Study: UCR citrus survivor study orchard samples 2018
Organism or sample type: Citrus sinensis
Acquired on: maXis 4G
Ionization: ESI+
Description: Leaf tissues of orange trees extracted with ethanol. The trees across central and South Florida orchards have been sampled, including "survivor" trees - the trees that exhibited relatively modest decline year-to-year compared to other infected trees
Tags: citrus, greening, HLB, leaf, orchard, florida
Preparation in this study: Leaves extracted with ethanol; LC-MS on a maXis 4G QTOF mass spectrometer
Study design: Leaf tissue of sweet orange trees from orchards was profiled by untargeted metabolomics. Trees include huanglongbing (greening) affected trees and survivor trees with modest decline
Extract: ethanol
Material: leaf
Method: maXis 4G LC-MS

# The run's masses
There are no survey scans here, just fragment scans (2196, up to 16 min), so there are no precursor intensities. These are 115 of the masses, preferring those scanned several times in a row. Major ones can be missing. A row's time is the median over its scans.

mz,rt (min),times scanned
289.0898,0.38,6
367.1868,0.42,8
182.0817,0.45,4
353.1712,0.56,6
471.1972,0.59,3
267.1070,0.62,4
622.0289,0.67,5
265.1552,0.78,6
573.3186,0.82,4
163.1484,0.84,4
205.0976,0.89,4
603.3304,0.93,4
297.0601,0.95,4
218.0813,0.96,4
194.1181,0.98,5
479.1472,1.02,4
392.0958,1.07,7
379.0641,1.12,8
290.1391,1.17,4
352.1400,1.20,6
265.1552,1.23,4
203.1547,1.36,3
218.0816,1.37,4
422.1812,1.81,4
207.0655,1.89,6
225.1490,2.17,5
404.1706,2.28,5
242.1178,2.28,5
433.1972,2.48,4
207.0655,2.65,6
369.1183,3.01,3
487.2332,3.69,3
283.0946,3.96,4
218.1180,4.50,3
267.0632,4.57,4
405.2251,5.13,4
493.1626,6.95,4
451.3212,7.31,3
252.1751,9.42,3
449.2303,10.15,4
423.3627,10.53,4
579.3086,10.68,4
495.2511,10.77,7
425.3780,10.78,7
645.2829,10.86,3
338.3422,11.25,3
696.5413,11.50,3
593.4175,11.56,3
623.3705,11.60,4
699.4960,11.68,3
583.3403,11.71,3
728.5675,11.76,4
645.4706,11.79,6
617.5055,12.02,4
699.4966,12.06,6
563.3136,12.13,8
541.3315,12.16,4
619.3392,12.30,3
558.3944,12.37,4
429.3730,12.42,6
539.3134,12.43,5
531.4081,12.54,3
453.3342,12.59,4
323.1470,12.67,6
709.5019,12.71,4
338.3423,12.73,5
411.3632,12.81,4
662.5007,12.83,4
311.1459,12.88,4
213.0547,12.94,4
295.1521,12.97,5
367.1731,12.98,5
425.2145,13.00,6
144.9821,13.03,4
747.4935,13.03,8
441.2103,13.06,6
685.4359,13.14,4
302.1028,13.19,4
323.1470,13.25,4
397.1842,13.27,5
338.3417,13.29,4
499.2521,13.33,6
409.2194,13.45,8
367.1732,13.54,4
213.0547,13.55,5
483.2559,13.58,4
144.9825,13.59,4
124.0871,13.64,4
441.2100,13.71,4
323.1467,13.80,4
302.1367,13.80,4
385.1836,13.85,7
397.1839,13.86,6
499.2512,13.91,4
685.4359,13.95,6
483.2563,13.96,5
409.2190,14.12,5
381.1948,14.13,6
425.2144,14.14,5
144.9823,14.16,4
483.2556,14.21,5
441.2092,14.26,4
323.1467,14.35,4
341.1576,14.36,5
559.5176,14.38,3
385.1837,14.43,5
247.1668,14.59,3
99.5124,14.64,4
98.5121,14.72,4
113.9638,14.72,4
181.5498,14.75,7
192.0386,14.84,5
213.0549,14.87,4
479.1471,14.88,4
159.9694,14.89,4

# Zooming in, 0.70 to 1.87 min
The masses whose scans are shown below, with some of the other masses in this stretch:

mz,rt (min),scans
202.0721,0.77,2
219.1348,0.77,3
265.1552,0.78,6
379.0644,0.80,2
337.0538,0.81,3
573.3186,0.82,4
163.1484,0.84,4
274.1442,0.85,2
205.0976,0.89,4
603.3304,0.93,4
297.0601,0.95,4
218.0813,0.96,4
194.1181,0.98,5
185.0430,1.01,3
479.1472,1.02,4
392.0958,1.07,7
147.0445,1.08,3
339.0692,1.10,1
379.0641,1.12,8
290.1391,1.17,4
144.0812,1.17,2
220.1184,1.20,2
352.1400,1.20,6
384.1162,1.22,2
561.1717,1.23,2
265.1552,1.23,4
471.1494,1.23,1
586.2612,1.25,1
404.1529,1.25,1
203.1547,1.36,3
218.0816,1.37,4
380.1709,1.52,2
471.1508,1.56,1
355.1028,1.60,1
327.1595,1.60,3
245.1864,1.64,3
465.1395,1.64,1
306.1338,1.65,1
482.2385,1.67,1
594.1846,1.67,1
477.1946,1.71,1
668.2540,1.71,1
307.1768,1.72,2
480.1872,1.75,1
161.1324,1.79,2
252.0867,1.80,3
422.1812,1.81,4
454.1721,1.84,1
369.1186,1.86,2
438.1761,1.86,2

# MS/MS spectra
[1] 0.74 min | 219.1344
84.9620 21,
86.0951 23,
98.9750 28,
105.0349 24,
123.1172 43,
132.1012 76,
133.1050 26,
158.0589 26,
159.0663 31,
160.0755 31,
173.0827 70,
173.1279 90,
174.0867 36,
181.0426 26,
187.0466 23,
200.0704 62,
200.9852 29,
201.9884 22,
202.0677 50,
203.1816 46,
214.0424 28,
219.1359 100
Likely formula C9H18N2O4 ([M+H]+, ion C9H19N2O4+).

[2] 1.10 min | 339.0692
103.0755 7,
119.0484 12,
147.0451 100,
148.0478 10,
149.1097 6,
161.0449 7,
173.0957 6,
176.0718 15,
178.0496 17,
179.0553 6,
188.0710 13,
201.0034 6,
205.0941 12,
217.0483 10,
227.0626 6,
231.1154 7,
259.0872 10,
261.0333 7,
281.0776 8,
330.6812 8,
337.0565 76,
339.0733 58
Low-mass fragments fit 161.0449 C6H9O5+, 103.0755 C5H11O2+. Formula: undetermined. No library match.

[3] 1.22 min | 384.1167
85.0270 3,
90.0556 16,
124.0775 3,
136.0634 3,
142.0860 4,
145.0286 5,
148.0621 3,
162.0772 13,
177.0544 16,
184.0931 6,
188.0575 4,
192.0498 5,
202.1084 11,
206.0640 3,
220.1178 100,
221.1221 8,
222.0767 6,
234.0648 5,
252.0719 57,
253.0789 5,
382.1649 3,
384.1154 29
Composition C14H18N5O8+; not identified further.
Fragment ions:
m/z 384.1154 C14H18N5O8+ precursor
m/z 253.0789 C6H13N4O7+
m/z 252.0719 C8H14NO8+
m/z 192.0498 C6H10NO6+
m/z 188.0575 C8H6N5O+
m/z 177.0544 C10H9O3+
m/z 145.0286 C9H5O2+
m/z 142.0860 C7H12NO2+
m/z 90.0556 C3H8NO2+

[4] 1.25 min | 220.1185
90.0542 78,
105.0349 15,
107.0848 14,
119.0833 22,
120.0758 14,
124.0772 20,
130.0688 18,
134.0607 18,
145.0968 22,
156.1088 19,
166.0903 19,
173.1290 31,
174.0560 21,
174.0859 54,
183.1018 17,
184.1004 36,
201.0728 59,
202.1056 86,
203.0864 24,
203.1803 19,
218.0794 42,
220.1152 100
Ion formula probably C9H18NO5+.

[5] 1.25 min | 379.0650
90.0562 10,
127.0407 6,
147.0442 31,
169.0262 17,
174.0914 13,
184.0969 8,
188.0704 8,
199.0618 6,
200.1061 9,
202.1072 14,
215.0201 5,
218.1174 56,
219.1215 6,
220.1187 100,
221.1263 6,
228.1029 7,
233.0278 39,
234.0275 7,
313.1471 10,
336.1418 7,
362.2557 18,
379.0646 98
Ion formula probably C15H16NaO10+. This scan alone may not settle the call. Some main peaks are unassigned, so the spectrum may be mixed.

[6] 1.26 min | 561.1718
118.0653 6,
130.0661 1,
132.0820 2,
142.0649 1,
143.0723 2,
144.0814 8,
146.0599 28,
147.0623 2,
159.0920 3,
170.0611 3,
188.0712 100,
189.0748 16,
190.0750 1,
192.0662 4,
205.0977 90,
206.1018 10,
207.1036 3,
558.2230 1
Low-mass fragments fit 144.0814 C10H10N+, 118.0653 C8H8N+. Formula: undetermined. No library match.

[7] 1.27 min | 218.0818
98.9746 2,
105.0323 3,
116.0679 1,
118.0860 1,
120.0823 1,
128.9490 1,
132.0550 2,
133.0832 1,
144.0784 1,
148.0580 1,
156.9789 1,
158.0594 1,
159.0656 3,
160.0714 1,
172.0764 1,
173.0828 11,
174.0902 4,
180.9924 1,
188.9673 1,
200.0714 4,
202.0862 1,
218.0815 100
Likely formula C12H11NO3 ([M+H]+, ion C12H12NO3+).

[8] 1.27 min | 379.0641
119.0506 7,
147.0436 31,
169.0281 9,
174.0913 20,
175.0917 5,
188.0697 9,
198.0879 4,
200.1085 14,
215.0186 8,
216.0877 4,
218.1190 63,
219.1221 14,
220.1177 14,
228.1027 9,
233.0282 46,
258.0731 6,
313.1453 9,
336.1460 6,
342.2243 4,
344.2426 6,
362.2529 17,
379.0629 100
Composition C15H16NaO10+; not identified further.

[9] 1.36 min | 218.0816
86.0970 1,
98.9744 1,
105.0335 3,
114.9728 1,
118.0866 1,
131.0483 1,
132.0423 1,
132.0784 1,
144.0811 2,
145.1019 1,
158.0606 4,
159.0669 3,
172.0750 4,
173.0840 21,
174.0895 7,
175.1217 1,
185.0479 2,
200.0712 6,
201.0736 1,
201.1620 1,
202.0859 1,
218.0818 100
Tentatively 2-(1-methyl-4-oxoquinolin-2-yl)acetic acid, Cn1c(CC(=O)O)cc(=O)c2ccccc21 (C12H11NO3, [M+H]+). Likely class: Quinolines and derivatives.
Fragment ions:
m/z 218.0818 C12H12NO3+ precursor
m/z 200.0712 C12H10NO2+ (H2O lost)
m/z 173.0840 C11H11NO+•
m/z 172.0750 C11H10NO+ (CH2O2 lost)
m/z 158.0606 C10H8NO+ (C2H4O2 lost)
m/z 144.0811 C10H10N+ (C2H2O3 lost)
m/z 105.0335 C7H5O+
Structure candidates for C12H11NO3 [M+H]+, most likely first:
2-(1-methyl-4-oxoquinolin-2-yl)acetic acid, Cn1c(CC(=O)O)cc(=O)c2ccccc21 (0.54)
2-(1-methyl-2-oxoquinolin-4-yl)acetic acid, Cn1c(=O)cc(CC(=O)O)c2ccccc21 (0.06)
something else (0.40)

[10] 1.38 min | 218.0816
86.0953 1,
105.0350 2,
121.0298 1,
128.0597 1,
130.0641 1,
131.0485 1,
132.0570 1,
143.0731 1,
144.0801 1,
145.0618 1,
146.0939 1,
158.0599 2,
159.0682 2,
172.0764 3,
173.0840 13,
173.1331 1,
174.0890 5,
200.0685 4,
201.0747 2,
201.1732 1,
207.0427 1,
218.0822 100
Likely formula C12H11NO3 ([M+H]+, ion C12H12NO3+). This scan alone may not settle the call.
Fragment ions:
m/z 218.0822 C12H12NO3+ precursor
m/z 173.0840 C11H11NO+•
m/z 172.0764 C11H10NO+ (CH2O2 lost)
m/z 159.0682 C10H9NO+•
m/z 158.0599 C10H8NO+ (C2H4O2 lost)
m/z 144.0801 C10H10N+ (C2H2O3 lost)
m/z 131.0485 C9H7O+ (C3H5NO2 lost)
Structure candidates for C12H11NO3 [M+H]+, most likely first:
2-(1-methyl-4-oxoquinolin-2-yl)acetic acid, Cn1c(CC(=O)O)cc(=O)c2ccccc21 (0.31)
2-(1-methyl-2-oxoquinolin-4-yl)acetic acid, Cn1c(=O)cc(CC(=O)O)c2ccccc21 (0.04)
something else (0.65)

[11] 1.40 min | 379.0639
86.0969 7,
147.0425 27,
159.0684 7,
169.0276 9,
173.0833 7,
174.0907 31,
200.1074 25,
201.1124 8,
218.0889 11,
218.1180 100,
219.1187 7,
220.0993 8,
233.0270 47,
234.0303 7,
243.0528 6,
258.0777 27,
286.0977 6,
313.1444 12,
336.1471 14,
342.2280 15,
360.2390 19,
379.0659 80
Composition C15H16NaO10+; not identified further. Some main peaks are unassigned, so the spectrum may be mixed.

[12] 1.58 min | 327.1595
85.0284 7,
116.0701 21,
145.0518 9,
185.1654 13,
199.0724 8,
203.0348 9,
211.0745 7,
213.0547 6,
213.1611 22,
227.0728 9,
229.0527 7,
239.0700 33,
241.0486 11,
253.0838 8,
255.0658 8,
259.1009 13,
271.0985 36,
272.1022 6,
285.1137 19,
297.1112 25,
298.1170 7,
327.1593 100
Composition C20H23O4+; not identified further. This scan alone may not settle the call.

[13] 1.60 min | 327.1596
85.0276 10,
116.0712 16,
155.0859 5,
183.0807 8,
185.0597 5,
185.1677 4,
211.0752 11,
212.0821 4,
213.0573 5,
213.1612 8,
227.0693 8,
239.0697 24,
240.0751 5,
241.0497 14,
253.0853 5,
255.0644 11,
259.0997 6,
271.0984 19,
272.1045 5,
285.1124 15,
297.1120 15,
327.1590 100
Losses from the precursor: C3H6 to 285.1124. Low-mass fragments fit 155.0859 C12H11+, 116.0712 C5H10NO2+. Formula: undetermined. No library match.

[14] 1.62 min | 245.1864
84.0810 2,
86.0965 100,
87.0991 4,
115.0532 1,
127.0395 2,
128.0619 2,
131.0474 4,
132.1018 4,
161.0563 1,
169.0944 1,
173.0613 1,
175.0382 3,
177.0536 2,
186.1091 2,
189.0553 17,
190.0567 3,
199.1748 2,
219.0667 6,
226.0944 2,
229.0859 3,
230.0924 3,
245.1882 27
Likely formula C12H24N2O3 ([M+H]+, ion C12H25N2O3+). Likely class: Carboxylic acids and derivatives. This scan alone may not settle the call.
Fragment ions:
m/z 245.1882 C12H25N2O3+ precursor
m/z 86.0965 C5H12N+
Structure candidates for C12H24N2O3 [M+H]+, most likely first:
Leucylleucine, CC(C)CC(N)C(=O)NC(CC(C)C)C(=O)O (0.23)
H-Leu-Ile-OH, CCC(C)C(NC(=O)C(N)CC(C)C)C(=O)O (0.10)
H-Ile-Leu-OH, CCC(C)C(N)C(=O)NC(CC(C)C)C(=O)O (0.04)
Isoleucylisoleucine, CCC(C)C(N)C(=O)NC(C(=O)O)C(C)CC (0.03)
something else (0.60)

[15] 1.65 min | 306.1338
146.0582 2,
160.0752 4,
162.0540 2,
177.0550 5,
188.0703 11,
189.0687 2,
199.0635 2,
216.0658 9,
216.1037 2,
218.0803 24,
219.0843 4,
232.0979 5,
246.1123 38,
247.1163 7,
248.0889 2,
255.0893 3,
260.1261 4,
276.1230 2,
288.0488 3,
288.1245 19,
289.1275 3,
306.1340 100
Likely formula C16H19NO5 ([M+H]+, ion C16H20NO5+). Likely class: Quinolines and derivatives.
Fragment ions:
m/z 306.1340 C16H20NO5+ precursor
m/z 276.1230 C15H18NO4+ (CH2O lost)
m/z 246.1123 C14H16NO3+ (C2H4O2 lost)
m/z 232.0979 C13H14NO3+ (C3H6O2 lost)
m/z 216.0658 C12H10NO3+ (C4H10O2 lost)
m/z 188.0703 C11H10NO2+
m/z 177.0550 C10H9O3+
m/z 160.0752 C10H10NO+
Structure candidates for C16H19NO5 [M+H]+, most likely first:
zanthodioline, COc1cccc2c3c(c(=O)n(C)c12)C(O)C(O)C(C)(C)O3 (0.06)
COc1cccc2c(=O)c3c(n(C)c12)OC(C(C)(O)CO)C3 (in silico) (0.05)
COc1c(CC(=O)C(C)(C)O)c(=O)n(C)c2c(O)cccc12 (in silico) (0.03)
something else (0.86)

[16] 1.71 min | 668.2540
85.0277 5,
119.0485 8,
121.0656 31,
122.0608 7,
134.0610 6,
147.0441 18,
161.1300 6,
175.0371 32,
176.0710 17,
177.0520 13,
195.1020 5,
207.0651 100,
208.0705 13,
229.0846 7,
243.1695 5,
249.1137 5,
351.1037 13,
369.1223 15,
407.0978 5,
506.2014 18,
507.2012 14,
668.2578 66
Likely formula C31H41NO15 ([M+H]+, ion C31H42NO15+).
Fragment ions:
m/z 668.2578 C31H42NO15+ precursor
m/z 507.2012 C29H31O8+
m/z 506.2014 C25H32NO10+
m/z 407.0978 C19H19O10+
m/z 369.1223 C20H19NO6+•
m/z 207.0651 C11H11O4+
m/z 195.1020 C11H15O3+
m/z 176.0710 C10H10NO2+
m/z 147.0441 C9H7O2+
m/z 134.0610 C8H8NO+
m/z 122.0608 C7H8NO+
m/z 121.0656 C8H9O+
m/z 119.0485 C8H7O+
m/z 85.0277 C4H5O2+

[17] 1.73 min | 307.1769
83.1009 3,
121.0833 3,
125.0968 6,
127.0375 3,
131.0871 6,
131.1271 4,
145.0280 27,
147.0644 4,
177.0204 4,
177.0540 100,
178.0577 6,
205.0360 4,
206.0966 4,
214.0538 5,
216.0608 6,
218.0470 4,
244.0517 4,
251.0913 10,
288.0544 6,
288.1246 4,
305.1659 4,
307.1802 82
Low-mass fragments fit 125.0968 C8H13O+. Formula candidates: C15H23N4O3+, score 0.13. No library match.

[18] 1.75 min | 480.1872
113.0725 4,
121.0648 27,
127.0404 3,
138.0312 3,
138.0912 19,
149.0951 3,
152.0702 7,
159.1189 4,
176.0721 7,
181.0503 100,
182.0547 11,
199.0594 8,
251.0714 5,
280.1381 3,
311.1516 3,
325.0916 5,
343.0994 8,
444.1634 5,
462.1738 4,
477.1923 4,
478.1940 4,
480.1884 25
Likely formula C23H29NO10 ([M+H]+, ion C23H30NO10+).
Fragment ions:
m/z 480.1884 C23H30NO10+ precursor
m/z 325.0916 C15H17O8+
m/z 251.0714 C16H11O3+
m/z 199.0594 C9H11O5+
m/z 181.0503 C9H9O4+
m/z 152.0702 C8H10NO2+
m/z 138.0912 C8H12NO+
m/z 121.0648 C8H9O+
Structure candidates for C23H29NO10 [M+H]+, most likely first:
COc1cc(C(=O)OCC2OC(Oc3ccc(CCN)cc3)C(O)C(O)C2O)cc(OC)c1O (in silico) (0.22)
something else (0.78)

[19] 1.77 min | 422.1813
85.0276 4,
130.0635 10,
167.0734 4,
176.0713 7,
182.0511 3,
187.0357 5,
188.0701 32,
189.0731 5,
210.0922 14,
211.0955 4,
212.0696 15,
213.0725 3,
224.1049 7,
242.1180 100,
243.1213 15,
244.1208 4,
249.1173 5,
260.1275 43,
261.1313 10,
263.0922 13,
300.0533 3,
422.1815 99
Likely formula C21H27NO8 ([M+H]+, ion C21H28NO8+).
Fragment ions:
m/z 422.1815 C21H28NO8+ precursor
m/z 263.0922 C14H15O5+
m/z 260.1275 C15H18NO3+
m/z 242.1180 C15H16NO2+
m/z 210.0922 C14H12NO+
m/z 188.0701 C11H10NO2+
m/z 176.0713 C10H10NO2+
m/z 85.0276 C4H5O2+

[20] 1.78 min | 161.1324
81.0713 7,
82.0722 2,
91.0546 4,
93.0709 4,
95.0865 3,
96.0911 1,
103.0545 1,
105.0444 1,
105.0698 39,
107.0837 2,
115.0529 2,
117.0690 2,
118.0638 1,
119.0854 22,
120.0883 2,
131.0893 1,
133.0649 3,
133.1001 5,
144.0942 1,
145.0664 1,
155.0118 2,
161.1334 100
Composition C12H17+; not identified further. This scan alone may not settle the call.
Fragment ions:
m/z 161.1334 C12H17+ precursor
m/z 119.0854 C9H11+ (C3H6 lost)
m/z 105.0698 C8H9+ (C4H8 lost)
m/z 95.0865 C7H11+ (C5H6 lost)
m/z 93.0709 C7H9+ (C5H8 lost)
m/z 91.0546 C7H7+ (C5H10 lost)

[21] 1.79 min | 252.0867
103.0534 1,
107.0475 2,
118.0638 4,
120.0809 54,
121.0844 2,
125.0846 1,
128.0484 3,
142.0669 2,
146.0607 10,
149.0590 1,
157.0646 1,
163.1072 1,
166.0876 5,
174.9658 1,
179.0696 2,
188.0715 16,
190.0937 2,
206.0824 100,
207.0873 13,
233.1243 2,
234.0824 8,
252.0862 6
Composition C12H14NO5+; not identified further. This scan alone may not settle the call.

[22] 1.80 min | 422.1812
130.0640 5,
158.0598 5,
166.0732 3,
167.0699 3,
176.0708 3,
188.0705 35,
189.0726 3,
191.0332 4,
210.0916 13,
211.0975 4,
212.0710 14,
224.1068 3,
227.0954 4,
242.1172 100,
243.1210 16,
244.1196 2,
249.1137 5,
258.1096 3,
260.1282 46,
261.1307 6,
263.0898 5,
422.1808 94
Likely formula C21H27NO8 ([M+H]+, ion C21H28NO8+).
Fragment ions:
m/z 422.1808 C21H28NO8+ precursor
m/z 260.1282 C15H18NO3+
m/z 242.1172 C15H16NO2+
m/z 212.0710 C13H10NO2+
m/z 210.0916 C14H12NO+
m/z 188.0705 C11H10NO2+
m/z 158.0598 C10H8NO+

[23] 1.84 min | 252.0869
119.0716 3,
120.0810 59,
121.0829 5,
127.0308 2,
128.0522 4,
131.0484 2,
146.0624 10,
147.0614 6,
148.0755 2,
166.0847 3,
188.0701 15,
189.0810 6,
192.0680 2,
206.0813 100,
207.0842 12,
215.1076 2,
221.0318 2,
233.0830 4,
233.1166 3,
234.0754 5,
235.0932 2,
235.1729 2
Tentatively n-carboxyacetyl-d-phenylalanine, O=C(O)CC(=O)NC(Cc1ccccc1)C(=O)O (C12H13NO5, [M+H]+). This scan alone may not settle the call.
Fragment ions:
m/z 234.0754 C12H12NO4+ (H2O lost)
m/z 206.0813 C11H12NO3+ (CH2O2 lost)
m/z 188.0701 C11H10NO2+ (CH2O2 + H2O lost)
m/z 120.0810 C8H10N+
Structure candidates for C12H13NO5 [M+H]+, most likely first:
n-carboxyacetyl-d-phenylalanine, O=C(O)CC(=O)NC(Cc1ccccc1)C(=O)O (0.63)
something else (0.37)

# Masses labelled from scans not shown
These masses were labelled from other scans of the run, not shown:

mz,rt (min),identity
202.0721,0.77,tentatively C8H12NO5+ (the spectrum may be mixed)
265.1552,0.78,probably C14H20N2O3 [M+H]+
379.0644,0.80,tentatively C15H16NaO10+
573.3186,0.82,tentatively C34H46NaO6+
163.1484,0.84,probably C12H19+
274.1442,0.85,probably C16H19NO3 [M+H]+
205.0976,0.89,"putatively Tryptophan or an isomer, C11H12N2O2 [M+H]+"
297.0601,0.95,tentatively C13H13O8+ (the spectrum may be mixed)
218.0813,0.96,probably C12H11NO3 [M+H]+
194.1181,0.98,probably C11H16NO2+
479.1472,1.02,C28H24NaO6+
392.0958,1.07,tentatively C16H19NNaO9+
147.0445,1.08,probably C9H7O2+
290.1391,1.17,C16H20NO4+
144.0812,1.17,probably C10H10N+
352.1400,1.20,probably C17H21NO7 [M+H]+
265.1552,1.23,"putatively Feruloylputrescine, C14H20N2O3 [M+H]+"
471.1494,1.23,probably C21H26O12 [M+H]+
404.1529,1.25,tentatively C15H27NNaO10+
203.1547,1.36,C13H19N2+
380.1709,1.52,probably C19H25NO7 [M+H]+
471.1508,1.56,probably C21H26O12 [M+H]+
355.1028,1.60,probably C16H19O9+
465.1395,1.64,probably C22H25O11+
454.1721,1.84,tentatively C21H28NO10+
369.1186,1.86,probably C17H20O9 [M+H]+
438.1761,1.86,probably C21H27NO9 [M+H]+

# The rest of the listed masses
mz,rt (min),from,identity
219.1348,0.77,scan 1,probably C9H18N2O4 [M+H]+
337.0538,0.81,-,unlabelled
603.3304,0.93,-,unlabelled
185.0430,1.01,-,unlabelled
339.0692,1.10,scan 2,unlabelled
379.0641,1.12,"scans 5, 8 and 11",tentatively C15H16NaO10+ (the spectrum may be mixed)
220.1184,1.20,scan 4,tentatively C9H18NO5+
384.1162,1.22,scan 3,C14H18N5O8+
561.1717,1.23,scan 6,unlabelled
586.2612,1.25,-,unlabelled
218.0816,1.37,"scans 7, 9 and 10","tentatively 2-(1-methyl-4-oxoquinolin-2-yl)acetic acid, C12H11NO3 [M+H]+"
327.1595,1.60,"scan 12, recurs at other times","probably C20H23O4+ (perhaps background, or a peak's tail)"
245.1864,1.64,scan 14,probably C12H24N2O3 [M+H]+
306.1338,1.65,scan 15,probably C16H19NO5 [M+H]+
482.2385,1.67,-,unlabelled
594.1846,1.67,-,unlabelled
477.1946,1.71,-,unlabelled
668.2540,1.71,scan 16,probably C31H41NO15 [M+H]+
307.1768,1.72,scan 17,unlabelled
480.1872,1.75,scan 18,probably C23H29NO10 [M+H]+
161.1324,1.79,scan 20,probably C12H17+
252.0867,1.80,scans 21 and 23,"tentatively n-carboxyacetyl-d-phenylalanine, C12H13NO5 [M+H]+"
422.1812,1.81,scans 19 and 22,probably C21H27NO8 [M+H]+